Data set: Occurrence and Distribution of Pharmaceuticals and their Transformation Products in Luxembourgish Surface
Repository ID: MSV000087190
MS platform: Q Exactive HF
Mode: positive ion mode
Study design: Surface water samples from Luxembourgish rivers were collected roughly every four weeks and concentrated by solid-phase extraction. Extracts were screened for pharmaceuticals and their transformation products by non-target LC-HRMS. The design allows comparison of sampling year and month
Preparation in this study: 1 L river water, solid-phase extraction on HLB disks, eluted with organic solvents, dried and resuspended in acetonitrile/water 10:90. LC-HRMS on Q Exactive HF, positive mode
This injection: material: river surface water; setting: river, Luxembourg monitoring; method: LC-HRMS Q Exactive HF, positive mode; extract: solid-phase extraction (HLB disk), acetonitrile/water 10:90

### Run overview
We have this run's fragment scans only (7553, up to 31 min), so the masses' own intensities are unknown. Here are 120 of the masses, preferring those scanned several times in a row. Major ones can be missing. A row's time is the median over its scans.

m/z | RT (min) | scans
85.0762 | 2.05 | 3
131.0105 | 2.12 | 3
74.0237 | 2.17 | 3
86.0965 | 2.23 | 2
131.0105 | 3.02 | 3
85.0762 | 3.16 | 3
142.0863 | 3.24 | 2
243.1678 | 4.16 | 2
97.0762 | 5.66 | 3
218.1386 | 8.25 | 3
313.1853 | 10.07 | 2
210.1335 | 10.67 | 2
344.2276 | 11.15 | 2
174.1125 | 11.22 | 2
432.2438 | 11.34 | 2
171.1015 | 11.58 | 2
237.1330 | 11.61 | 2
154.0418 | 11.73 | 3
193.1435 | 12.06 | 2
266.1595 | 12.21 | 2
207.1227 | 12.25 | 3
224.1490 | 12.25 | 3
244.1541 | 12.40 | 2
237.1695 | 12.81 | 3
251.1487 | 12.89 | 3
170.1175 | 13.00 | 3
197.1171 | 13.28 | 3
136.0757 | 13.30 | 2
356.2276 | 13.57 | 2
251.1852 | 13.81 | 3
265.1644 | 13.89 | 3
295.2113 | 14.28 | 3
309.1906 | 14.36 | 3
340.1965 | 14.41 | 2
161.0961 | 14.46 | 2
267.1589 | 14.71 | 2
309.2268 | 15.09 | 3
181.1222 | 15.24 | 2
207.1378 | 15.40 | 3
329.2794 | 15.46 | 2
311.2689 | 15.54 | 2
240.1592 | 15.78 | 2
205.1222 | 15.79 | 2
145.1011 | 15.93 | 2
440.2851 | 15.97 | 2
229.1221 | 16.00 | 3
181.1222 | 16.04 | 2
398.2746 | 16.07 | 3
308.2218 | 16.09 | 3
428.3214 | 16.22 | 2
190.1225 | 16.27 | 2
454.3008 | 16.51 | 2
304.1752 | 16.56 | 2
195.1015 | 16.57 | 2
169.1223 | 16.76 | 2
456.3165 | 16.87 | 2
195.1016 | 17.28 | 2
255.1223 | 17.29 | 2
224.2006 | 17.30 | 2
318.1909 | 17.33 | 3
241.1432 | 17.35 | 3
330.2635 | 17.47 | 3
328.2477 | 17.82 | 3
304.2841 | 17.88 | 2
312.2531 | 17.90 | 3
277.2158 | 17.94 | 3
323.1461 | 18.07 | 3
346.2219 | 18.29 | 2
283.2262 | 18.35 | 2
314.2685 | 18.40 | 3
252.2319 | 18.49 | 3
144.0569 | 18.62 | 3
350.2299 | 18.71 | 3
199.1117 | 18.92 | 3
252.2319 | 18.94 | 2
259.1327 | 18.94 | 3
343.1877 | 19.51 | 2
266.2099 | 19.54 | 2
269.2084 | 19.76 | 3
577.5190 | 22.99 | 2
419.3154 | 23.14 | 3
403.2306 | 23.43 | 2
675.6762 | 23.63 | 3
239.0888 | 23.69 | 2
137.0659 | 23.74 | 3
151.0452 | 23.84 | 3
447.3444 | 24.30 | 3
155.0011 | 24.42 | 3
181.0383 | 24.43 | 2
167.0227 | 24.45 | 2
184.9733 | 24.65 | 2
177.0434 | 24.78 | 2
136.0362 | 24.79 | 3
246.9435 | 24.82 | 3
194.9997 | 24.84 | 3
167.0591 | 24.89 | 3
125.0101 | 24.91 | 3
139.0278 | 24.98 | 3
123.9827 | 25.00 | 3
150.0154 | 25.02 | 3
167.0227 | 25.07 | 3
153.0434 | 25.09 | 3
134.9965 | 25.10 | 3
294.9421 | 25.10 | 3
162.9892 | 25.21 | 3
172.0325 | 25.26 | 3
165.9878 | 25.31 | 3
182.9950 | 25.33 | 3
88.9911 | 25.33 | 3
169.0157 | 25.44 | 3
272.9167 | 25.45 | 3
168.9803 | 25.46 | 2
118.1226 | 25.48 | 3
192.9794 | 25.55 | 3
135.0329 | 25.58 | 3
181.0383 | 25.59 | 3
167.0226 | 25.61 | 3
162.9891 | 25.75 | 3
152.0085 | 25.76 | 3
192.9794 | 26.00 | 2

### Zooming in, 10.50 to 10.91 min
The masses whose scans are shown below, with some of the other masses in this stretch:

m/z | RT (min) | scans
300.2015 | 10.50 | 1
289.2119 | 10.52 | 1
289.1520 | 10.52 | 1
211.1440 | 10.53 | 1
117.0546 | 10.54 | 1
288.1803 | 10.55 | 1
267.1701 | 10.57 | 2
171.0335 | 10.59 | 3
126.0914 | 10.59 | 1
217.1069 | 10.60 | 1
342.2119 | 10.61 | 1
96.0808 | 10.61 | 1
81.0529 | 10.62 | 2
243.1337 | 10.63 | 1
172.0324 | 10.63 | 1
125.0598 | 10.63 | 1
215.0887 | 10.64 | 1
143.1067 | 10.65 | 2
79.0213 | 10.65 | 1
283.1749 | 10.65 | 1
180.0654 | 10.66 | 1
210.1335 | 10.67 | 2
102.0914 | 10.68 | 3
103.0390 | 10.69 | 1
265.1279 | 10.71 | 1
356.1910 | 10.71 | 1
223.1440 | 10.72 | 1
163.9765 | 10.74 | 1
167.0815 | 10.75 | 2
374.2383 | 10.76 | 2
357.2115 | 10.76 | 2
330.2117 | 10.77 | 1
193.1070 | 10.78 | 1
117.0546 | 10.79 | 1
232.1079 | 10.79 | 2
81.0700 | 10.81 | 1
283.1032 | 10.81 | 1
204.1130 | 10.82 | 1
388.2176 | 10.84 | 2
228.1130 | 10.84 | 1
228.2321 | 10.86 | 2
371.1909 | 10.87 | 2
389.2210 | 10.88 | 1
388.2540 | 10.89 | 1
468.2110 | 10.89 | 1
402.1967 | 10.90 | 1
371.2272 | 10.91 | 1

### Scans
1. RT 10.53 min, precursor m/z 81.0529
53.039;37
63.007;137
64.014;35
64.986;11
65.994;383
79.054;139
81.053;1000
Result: Ion formula probably C5H6N+. What was isolated is the M+1 isotope of that ion.

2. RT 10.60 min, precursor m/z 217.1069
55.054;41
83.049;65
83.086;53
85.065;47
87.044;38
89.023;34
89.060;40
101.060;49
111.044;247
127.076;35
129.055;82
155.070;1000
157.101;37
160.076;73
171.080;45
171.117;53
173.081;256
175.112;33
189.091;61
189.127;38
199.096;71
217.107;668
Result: Tentatively Lactone G (AA-DEG), O=C1CCCCC(=O)OCCOCCO1 or a related isomer (C10H16O5, [M+H]+).
Peak formulas, by exact mass: 55.054 C4H7+; 83.049 C5H7O+; 83.086 C6H11+; 85.065 C5H9O+; 101.060 C5H9O2+; 111.044 C6H7O2+; 129.055 C6H9O3+ loss of C4H8O2; 155.070 C8H11O3+ loss of C2H6O2; 173.081 C8H13O4+ loss of C2H4O; 199.096 C10H15O4+ loss of H2O; 217.107 precursor
Candidates for C10H16O5 [M+H]+, with the chance of each: Lactone G (AA-DEG), O=C1CCCCC(=O)OCCOCCO1 0.45; not listed 0.55

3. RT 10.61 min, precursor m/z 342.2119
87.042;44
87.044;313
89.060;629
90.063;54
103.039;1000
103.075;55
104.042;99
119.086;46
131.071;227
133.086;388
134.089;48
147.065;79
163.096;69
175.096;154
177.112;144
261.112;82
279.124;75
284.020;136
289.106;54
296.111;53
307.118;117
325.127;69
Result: Ion C14H32NO8+, likely [M+NH4]+ of C14H28O8; structure open.
Peak formulas, by exact mass: 87.044 C4H7O2+; 89.060 C4H9O2+; 103.039 C4H7O3+; 103.075 C5H11O2+; 119.086 C9H11+; 131.071 C6H11O3+; 133.086 C6H13O3+; 147.065 C6H11O4+; 163.096 C7H15O4+; 175.096 C8H15O4+; 177.112 C8H17O4+
Candidates for C14H28O8 [M+NH4]+, with the chance of each: CCOC(=O)COCCOCCOCCOCCOCCO 0.50; not listed 0.50

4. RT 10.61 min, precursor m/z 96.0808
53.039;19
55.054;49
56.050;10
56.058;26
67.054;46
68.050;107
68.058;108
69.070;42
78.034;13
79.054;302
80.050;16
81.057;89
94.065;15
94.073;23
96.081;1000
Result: Neutral losses: NH3 to 79.054, HCN to 69.070, C2H4 to 68.050. Fragments with one fitting formula: 94.065 C6H8N+, 80.050 C5H6N+, 79.054 C6H7+, 69.070 C5H9+, 68.050 C4H6N+, 67.054 C5H7+, 55.054 C4H7+, 53.039 C4H5+.

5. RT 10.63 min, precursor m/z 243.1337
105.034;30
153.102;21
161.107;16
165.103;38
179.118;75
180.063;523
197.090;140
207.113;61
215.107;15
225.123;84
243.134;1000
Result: Neutral losses: H2O to 225.123, 2 H2O to 207.113, CH2O2 + H2O to 179.118. Fragments with one fitting formula: 165.103 C9H13N2O+.

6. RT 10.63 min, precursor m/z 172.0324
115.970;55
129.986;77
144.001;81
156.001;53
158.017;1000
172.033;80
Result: Likely metal adduct ion.

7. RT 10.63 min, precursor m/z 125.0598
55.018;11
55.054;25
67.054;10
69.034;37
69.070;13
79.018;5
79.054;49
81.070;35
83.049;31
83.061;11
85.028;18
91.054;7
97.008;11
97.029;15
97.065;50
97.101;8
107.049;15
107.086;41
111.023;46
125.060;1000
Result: The ion is C7H9O2+.
Peak formulas, by exact mass: 55.018 C3H3O+ loss of C4H6O; 55.054 C4H7+ loss of C3H2O2; 67.054 C5H7+ loss of C2H2O2; 69.034 C4H5O+ loss of C3H4O; 69.070 C5H9+ loss of C2O2; 79.018 C5H3O+ loss of C2H6O; 79.054 C6H7+ loss of CH2O2; 81.070 C6H9+ loss of CO2; 83.049 C5H7O+ loss of C2H2O; 85.028 C4H5O2+ loss of C3H4; 97.029 C5H5O2+ loss of C2H4; 97.065 C6H9O+ loss of CO; 107.049 C7H7O+ loss of H2O; 125.060 precursor

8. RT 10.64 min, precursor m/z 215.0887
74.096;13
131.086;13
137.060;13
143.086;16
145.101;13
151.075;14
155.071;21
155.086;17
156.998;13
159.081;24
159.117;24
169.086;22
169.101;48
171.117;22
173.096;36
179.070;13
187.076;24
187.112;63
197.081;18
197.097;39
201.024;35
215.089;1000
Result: Ion formula probably C8H16NaO5+. This spectrum alone may not be enough to confirm it.

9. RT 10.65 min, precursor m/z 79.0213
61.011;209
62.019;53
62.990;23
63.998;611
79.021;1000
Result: [M+H]+ of C2H6OS: Dimethyl sulfoxide, C[S+](C)[O-].
Peak formulas, by exact mass: 61.011 C2H5S+ loss of H2O; 79.021 precursor
Candidates for C2H6OS [M+H]+, with the chance of each: Dimethyl sulfoxide, C[S+](C)[O-] 0.90; not listed 0.10

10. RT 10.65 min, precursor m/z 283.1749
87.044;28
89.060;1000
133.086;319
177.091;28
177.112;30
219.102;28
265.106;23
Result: Likely Hexaethylene glycol, OCCOCCOCCOCCOCCOCCO (C12H26O7, [M+H]+). Likely class: Organooxygen compounds.
Peak formulas, by exact mass: 89.060 C4H9O2+; 133.086 C6H13O3+
Candidates for C12H26O7 [M+H]+, with the chance of each: Hexaethylene glycol, OCCOCCOCCOCCOCCOCCO 0.81; not listed 0.19

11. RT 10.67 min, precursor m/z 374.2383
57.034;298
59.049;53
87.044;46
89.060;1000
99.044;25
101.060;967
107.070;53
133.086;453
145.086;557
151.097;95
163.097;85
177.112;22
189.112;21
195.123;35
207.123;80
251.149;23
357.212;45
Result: Tentatively 1,3-bis[2-[2-(2-hydroxyethoxy)ethoxy]ethoxy]propan-2-ol, OCCOCCOCCOCC(O)COCCOCCOCCO or a related isomer (C15H32O9, [M+NH4]+). Likely class: Glycerolipids.
Peak formulas, by exact mass: 57.034 C3H5O+; 59.049 C3H7O+; 87.044 C4H7O2+; 89.060 C4H9O2+; 101.060 C5H9O2+; 107.070 C4H11O3+; 133.086 C6H13O3+; 145.086 C7H13O3+; 151.097 C6H15O4+; 163.097 C7H15O4+; 357.212 C15H33O9+ loss of NH3
Candidates for C15H32O9 [M+NH4]+, with the chance of each: 1,3-bis[2-[2-(2-hydroxyethoxy)ethoxy]ethoxy]propan-2-ol, OCCOCCOCCOCC(O)COCCOCCOCCO 0.32; OCCOCCOCC(COCCOCCO)OCCOCCO 0.07; OCCOCCOCCOCCOCCOCCOCC(O)CO 0.04; not listed 0.57

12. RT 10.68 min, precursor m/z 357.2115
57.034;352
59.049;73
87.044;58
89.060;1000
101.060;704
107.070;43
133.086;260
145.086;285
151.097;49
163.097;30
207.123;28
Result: Comes out with scan 11, and the two masses fit one molecule, C15H32O9, as [M+NH4]+ there and [M+H]+ here. So this ion is probably C15H33O9+.
Peak formulas, by exact mass: 57.034 C3H5O+; 59.049 C3H7O+; 87.044 C4H7O2+; 89.060 C4H9O2+; 101.060 C5H9O2+; 107.070 C4H11O3+; 133.086 C6H13O3+; 145.086 C7H13O3+; 151.097 C6H15O4+
Candidates for C15H32O9 [M+H]+, with the chance of each: 1,3-bis[2-[2-(2-hydroxyethoxy)ethoxy]ethoxy]propan-2-ol, OCCOCCOCCOCC(O)COCCOCCOCCO 0.16; not listed 0.84

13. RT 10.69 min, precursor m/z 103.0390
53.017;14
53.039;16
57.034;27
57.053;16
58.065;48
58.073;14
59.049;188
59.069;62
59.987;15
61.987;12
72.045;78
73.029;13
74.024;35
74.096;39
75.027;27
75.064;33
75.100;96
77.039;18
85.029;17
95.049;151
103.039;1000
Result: Ion C4H7O3+, likely [M+H]+ of C4H6O3; structure open.

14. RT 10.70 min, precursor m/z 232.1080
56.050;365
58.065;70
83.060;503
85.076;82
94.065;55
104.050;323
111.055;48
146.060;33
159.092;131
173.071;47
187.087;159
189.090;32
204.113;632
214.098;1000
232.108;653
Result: [M+H]+, C12H13N3O2, Cc1c(NC=O)c(=O)n(-c2ccccc2)n1C, 4-Formylaminoantipyrine [level 2]. (Organoheterocyclic compounds > Azoles).
Peak formulas, by exact mass: 56.050 C3H6N+; 58.065 C3H8N+; 83.060 C4H7N2+; 85.076 C4H9N2+; 94.065 C6H8N+; 104.050 C7H6N+; 111.055 C5H7N2O+; 146.060 C9H8NO+ loss of C3H6N2O; 159.092 C10H11N2+ loss of C2H3NO2; 173.071 C10H9N2O+ loss of C2H5NO; 187.087 C11H11N2O+ loss of CH3NO; 204.113 C11H14N3O+ loss of CO; 214.098 C12H12N3O+ loss of H2O; 232.108 precursor

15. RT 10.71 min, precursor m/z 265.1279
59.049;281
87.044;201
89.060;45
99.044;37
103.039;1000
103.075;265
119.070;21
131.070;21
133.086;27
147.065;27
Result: The ion is C11H21O7+.
Peak formulas, by exact mass: 59.049 C3H7O+; 87.044 C4H7O2+; 89.060 C4H9O2+; 103.039 C4H7O3+; 103.075 C5H11O2+
Candidates for C11H20O7 [M+H]+, with the chance of each: 1,3,6,9,12,15-hexaoxacycloheptadecan-4-one, O=C1COCCOCCOCCOCCOCO1 0.06; 1,3,6,9,12,15-hexaoxacycloheptadecan-2-one, O=C1OCCOCCOCCOCCOCCO1 0.04; not listed 0.90

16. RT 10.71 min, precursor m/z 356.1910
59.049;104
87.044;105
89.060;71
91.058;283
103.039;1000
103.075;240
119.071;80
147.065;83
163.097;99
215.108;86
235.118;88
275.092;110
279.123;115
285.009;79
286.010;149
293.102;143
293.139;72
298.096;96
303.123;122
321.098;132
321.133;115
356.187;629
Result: Fragments with one fitting formula: 119.071 C5H11O3+, 103.039 C4H7O3+, 89.060 C4H9O2+, 87.044 C4H7O2+, 59.049 C3H7O+. Formula candidates: C14H30NO9+ 0.08.

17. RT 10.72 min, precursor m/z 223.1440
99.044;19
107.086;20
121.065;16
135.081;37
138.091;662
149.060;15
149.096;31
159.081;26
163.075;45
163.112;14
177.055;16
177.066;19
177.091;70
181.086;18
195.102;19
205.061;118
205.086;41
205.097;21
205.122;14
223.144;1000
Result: Ion formula probably C12H19N2O2+.
Peak formulas, by exact mass: 135.081 C9H11O+ loss of C3H8N2O; 138.091 C8H12NO+ loss of C4H7NO; 149.096 C10H13O+ loss of C2H6N2O; 163.075 C10H11O2+ loss of C2H8N2; 177.091 C11H13O2+ loss of CH6N2; 223.144 precursor

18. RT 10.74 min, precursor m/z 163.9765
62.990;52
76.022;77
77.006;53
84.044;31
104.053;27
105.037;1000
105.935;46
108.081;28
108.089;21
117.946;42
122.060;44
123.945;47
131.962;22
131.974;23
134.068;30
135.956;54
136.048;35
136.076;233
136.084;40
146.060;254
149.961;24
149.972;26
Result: Likely inorganic or metal-containing ion. This scan alone may not settle the call.

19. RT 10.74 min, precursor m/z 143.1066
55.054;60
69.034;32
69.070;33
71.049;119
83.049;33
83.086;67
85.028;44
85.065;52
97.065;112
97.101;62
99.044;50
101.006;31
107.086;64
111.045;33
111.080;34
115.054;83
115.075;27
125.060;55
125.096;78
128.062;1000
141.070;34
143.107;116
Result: The ion is C8H15O2+.

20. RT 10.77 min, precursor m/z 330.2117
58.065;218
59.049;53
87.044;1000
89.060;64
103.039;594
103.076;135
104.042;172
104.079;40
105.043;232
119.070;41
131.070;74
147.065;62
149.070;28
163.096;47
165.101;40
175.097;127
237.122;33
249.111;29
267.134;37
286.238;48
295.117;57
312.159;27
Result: Ion formula probably C13H32NO8+.
Peak formulas, by exact mass: 59.049 C3H7O+; 87.044 C4H7O2+; 89.060 C4H9O2+; 103.039 C4H7O3+; 103.076 C5H11O2+; 119.070 C5H11O3+; 131.070 C6H11O3+; 147.065 C6H11O4+; 163.096 C7H15O4+; 175.097 C8H15O4+

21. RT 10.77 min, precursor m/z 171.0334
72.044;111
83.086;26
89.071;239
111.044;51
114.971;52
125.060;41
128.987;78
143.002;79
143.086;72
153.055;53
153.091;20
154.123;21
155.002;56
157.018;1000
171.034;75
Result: Likely calcium adduct ion: CaC7H10NNa+.

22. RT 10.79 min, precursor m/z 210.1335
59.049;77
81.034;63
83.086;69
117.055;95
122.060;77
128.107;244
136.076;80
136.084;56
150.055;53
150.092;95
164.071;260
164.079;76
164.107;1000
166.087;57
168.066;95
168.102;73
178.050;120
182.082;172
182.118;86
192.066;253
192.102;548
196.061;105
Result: Ion formula probably C8H20NO5+. This spectrum alone may not be enough to confirm it.

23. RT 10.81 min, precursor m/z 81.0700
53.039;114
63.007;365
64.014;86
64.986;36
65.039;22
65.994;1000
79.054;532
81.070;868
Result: The ion is C6H9+. Possibly formed in the source.

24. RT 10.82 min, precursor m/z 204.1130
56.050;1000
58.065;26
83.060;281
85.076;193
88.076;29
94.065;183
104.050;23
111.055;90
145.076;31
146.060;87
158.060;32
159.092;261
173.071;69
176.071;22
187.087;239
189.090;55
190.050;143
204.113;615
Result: [M+H]+ of 4-Aminoantipyrine (C11H13N3O); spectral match. Cc1c(N)c(=O)n(-c2ccccc2)n1C. Class: Organoheterocyclic compounds / Azoles.
Peak formulas, by exact mass: 56.050 C3H6N+; 58.065 C3H8N+; 83.060 C4H7N2+; 85.076 C4H9N2+; 94.065 C6H8N+; 104.050 C7H6N+; 111.055 C5H7N2O+ loss of C6H7N; 145.076 C9H9N2+ loss of C2H5NO; 146.060 C9H8NO+ loss of C2H6N2; 158.060 C10H8NO+ loss of CH6N2; 159.092 C10H11N2+ loss of CH3NO; 173.071 C10H9N2O+ loss of CH5N; 187.087 C11H11N2O+ loss of NH3; 204.113 precursor

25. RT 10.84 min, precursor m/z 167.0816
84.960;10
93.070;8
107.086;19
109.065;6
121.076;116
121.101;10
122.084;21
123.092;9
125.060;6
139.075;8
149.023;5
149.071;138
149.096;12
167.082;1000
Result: Ion C8H11N2O2+, likely [M+H]+ of C8H10N2O2; structure open.
Peak formulas, by exact mass: 93.070 C7H9+ loss of CH2N2O2; 109.065 C7H9O+ loss of CH2N2O; 121.076 C7H9N2+ loss of CH2O2; 122.084 C7H10N2+•; 123.092 C7H11N2+ loss of CO2; 125.060 C7H9O2+ loss of CH2N2; 149.071 C8H9N2O+ loss of H2O; 167.082 precursor

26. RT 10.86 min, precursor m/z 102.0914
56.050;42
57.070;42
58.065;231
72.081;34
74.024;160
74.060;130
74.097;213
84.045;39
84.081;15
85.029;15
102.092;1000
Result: The ion is C5H12NO+.
Peak formulas, by exact mass: 56.050 C3H6N+ loss of C2H6O; 57.070 C4H9+ loss of CH3NO; 58.065 C3H8N+ loss of C2H4O; 72.081 C4H10N+ loss of CH2O; 74.060 C3H8NO+ loss of C2H4; 74.097 C4H12N+ loss of CO; 84.081 C5H10N+ loss of H2O; 102.092 precursor

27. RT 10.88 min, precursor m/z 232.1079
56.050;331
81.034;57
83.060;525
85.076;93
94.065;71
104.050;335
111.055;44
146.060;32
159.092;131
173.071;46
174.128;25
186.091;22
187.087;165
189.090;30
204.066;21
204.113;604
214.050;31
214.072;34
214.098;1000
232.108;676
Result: [M+H]+, C12H13N3O2, Cc1c(NC=O)c(=O)n(-c2ccccc2)n1C, 4-Formylaminoantipyrine [level 2]. Belongs to Azoles.
Peak formulas, by exact mass: 56.050 C3H6N+; 83.060 C4H7N2+; 85.076 C4H9N2+; 94.065 C6H8N+; 104.050 C7H6N+; 111.055 C5H7N2O+; 146.060 C9H8NO+ loss of C3H6N2O; 159.092 C10H11N2+ loss of C2H3NO2; 173.071 C10H9N2O+ loss of C2H5NO; 187.087 C11H11N2O+ loss of CH3NO; 204.113 C11H14N3O+ loss of CO; 214.098 C12H12N3O+ loss of H2O; 232.108 precursor

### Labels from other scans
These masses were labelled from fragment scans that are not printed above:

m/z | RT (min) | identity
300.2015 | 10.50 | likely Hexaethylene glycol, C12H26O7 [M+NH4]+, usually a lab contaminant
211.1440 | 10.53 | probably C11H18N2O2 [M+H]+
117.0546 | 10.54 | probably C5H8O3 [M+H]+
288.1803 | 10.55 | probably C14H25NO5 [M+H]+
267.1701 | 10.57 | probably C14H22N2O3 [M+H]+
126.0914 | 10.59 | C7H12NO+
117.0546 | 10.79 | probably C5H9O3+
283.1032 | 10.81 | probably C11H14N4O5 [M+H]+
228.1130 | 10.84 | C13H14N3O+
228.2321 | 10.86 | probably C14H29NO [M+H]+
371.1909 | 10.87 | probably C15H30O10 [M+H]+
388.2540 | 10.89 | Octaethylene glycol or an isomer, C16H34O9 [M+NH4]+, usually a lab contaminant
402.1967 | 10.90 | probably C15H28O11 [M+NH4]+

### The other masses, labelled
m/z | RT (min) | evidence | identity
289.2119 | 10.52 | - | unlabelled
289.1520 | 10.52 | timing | probably [M+Na]+ of the molecule that gives 267.1701 (C14H22N2O3)
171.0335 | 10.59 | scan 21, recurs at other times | probably a calcium adduct ion (perhaps background, or a peak's tail)
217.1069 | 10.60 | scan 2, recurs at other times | tentatively Lactone G (AA-DEG) or an isomer, C10H16O5 [M+H]+, usually a lab contaminant (perhaps background, or a peak's tail)
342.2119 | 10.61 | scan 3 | probably C14H28O8 [M+NH4]+
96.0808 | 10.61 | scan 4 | unlabelled
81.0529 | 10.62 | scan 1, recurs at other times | perhaps an isotope peak of C5H6N+ (perhaps background, or a peak's tail)
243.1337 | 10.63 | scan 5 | unlabelled
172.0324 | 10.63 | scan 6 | probably a metal adduct ion
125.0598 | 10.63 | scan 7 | C7H9O2+
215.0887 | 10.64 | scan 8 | tentatively C8H16NaO5+
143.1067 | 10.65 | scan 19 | probably C8H15O2+
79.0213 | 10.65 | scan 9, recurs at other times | Dimethyl sulfoxide, C2H6OS [M+H]+, usually a lab contaminant (perhaps background, or a peak's tail)
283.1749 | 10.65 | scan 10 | likely Hexaethylene glycol, C12H26O7 [M+H]+, usually a lab contaminant
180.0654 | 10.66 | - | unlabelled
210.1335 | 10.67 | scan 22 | tentatively C8H20NO5+
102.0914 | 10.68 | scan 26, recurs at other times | C5H12NO+ (perhaps background, or a peak's tail)
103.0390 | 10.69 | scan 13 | probably C4H6O3 [M+H]+
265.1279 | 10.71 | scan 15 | C11H21O7+
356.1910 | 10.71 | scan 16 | unlabelled
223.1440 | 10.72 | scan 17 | tentatively C12H19N2O2+
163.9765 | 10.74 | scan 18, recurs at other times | probably an inorganic or metal-containing ion (perhaps background, or a peak's tail)
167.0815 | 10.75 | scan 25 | probably C8H10N2O2 [M+H]+
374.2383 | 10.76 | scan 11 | tentatively 1,3-bis[2-[2-(2-hydroxyethoxy)ethoxy]ethoxy]propan-2-ol or an isomer, C15H32O9 [M+NH4]+, usually a lab contaminant
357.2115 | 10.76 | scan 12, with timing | probably [M+H]+ of the molecule that gives 374.2383 (C15H32O9), usually a lab contaminant
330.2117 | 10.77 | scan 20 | tentatively C13H32NO8+, in a PEG-type series, so probably a contaminant
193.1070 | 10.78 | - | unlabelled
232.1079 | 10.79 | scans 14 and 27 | putatively 4-Formylaminoantipyrine, C12H13N3O2 [M+H]+
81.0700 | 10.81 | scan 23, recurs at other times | probably C6H9+ (perhaps background, or a peak's tail)
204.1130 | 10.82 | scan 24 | putatively 4-Aminoantipyrine, C11H13N3O [M+H]+
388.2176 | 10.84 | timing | probably [M+NH4]+ of the molecule that gives 371.1909 (C15H30O10)
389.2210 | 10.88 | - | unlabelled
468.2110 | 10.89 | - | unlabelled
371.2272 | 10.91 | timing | probably [M+H]+ of the molecule that gives 388.2540 (Octaethylene glycol or an isomer), usually a lab contaminant

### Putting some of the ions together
- At 10.57 min, 2 masses probably come from one molecule, C14H22N2O3: 267.1701 [M+H]+ and 289.1520 [M+Na]+.
- At 10.76 min, 2 masses probably come from one molecule, tentatively 1,3-bis[2-[2-(2-hydroxyethoxy)ethoxy]ethoxy]propan-2-ol or an isomer (C15H32O9), usually a lab contaminant: 374.2383 [M+NH4]+ and 357.2115 [M+H]+.
- At 10.87 min, 2 masses probably come from one molecule, C15H30O10: 371.1909 [M+H]+ and 388.2176 [M+NH4]+.
- At 10.89 min, 2 masses probably come from one molecule, Octaethylene glycol or an isomer (C16H34O9), usually a lab contaminant: 388.2540 [M+NH4]+ and 371.2272 [M+H]+.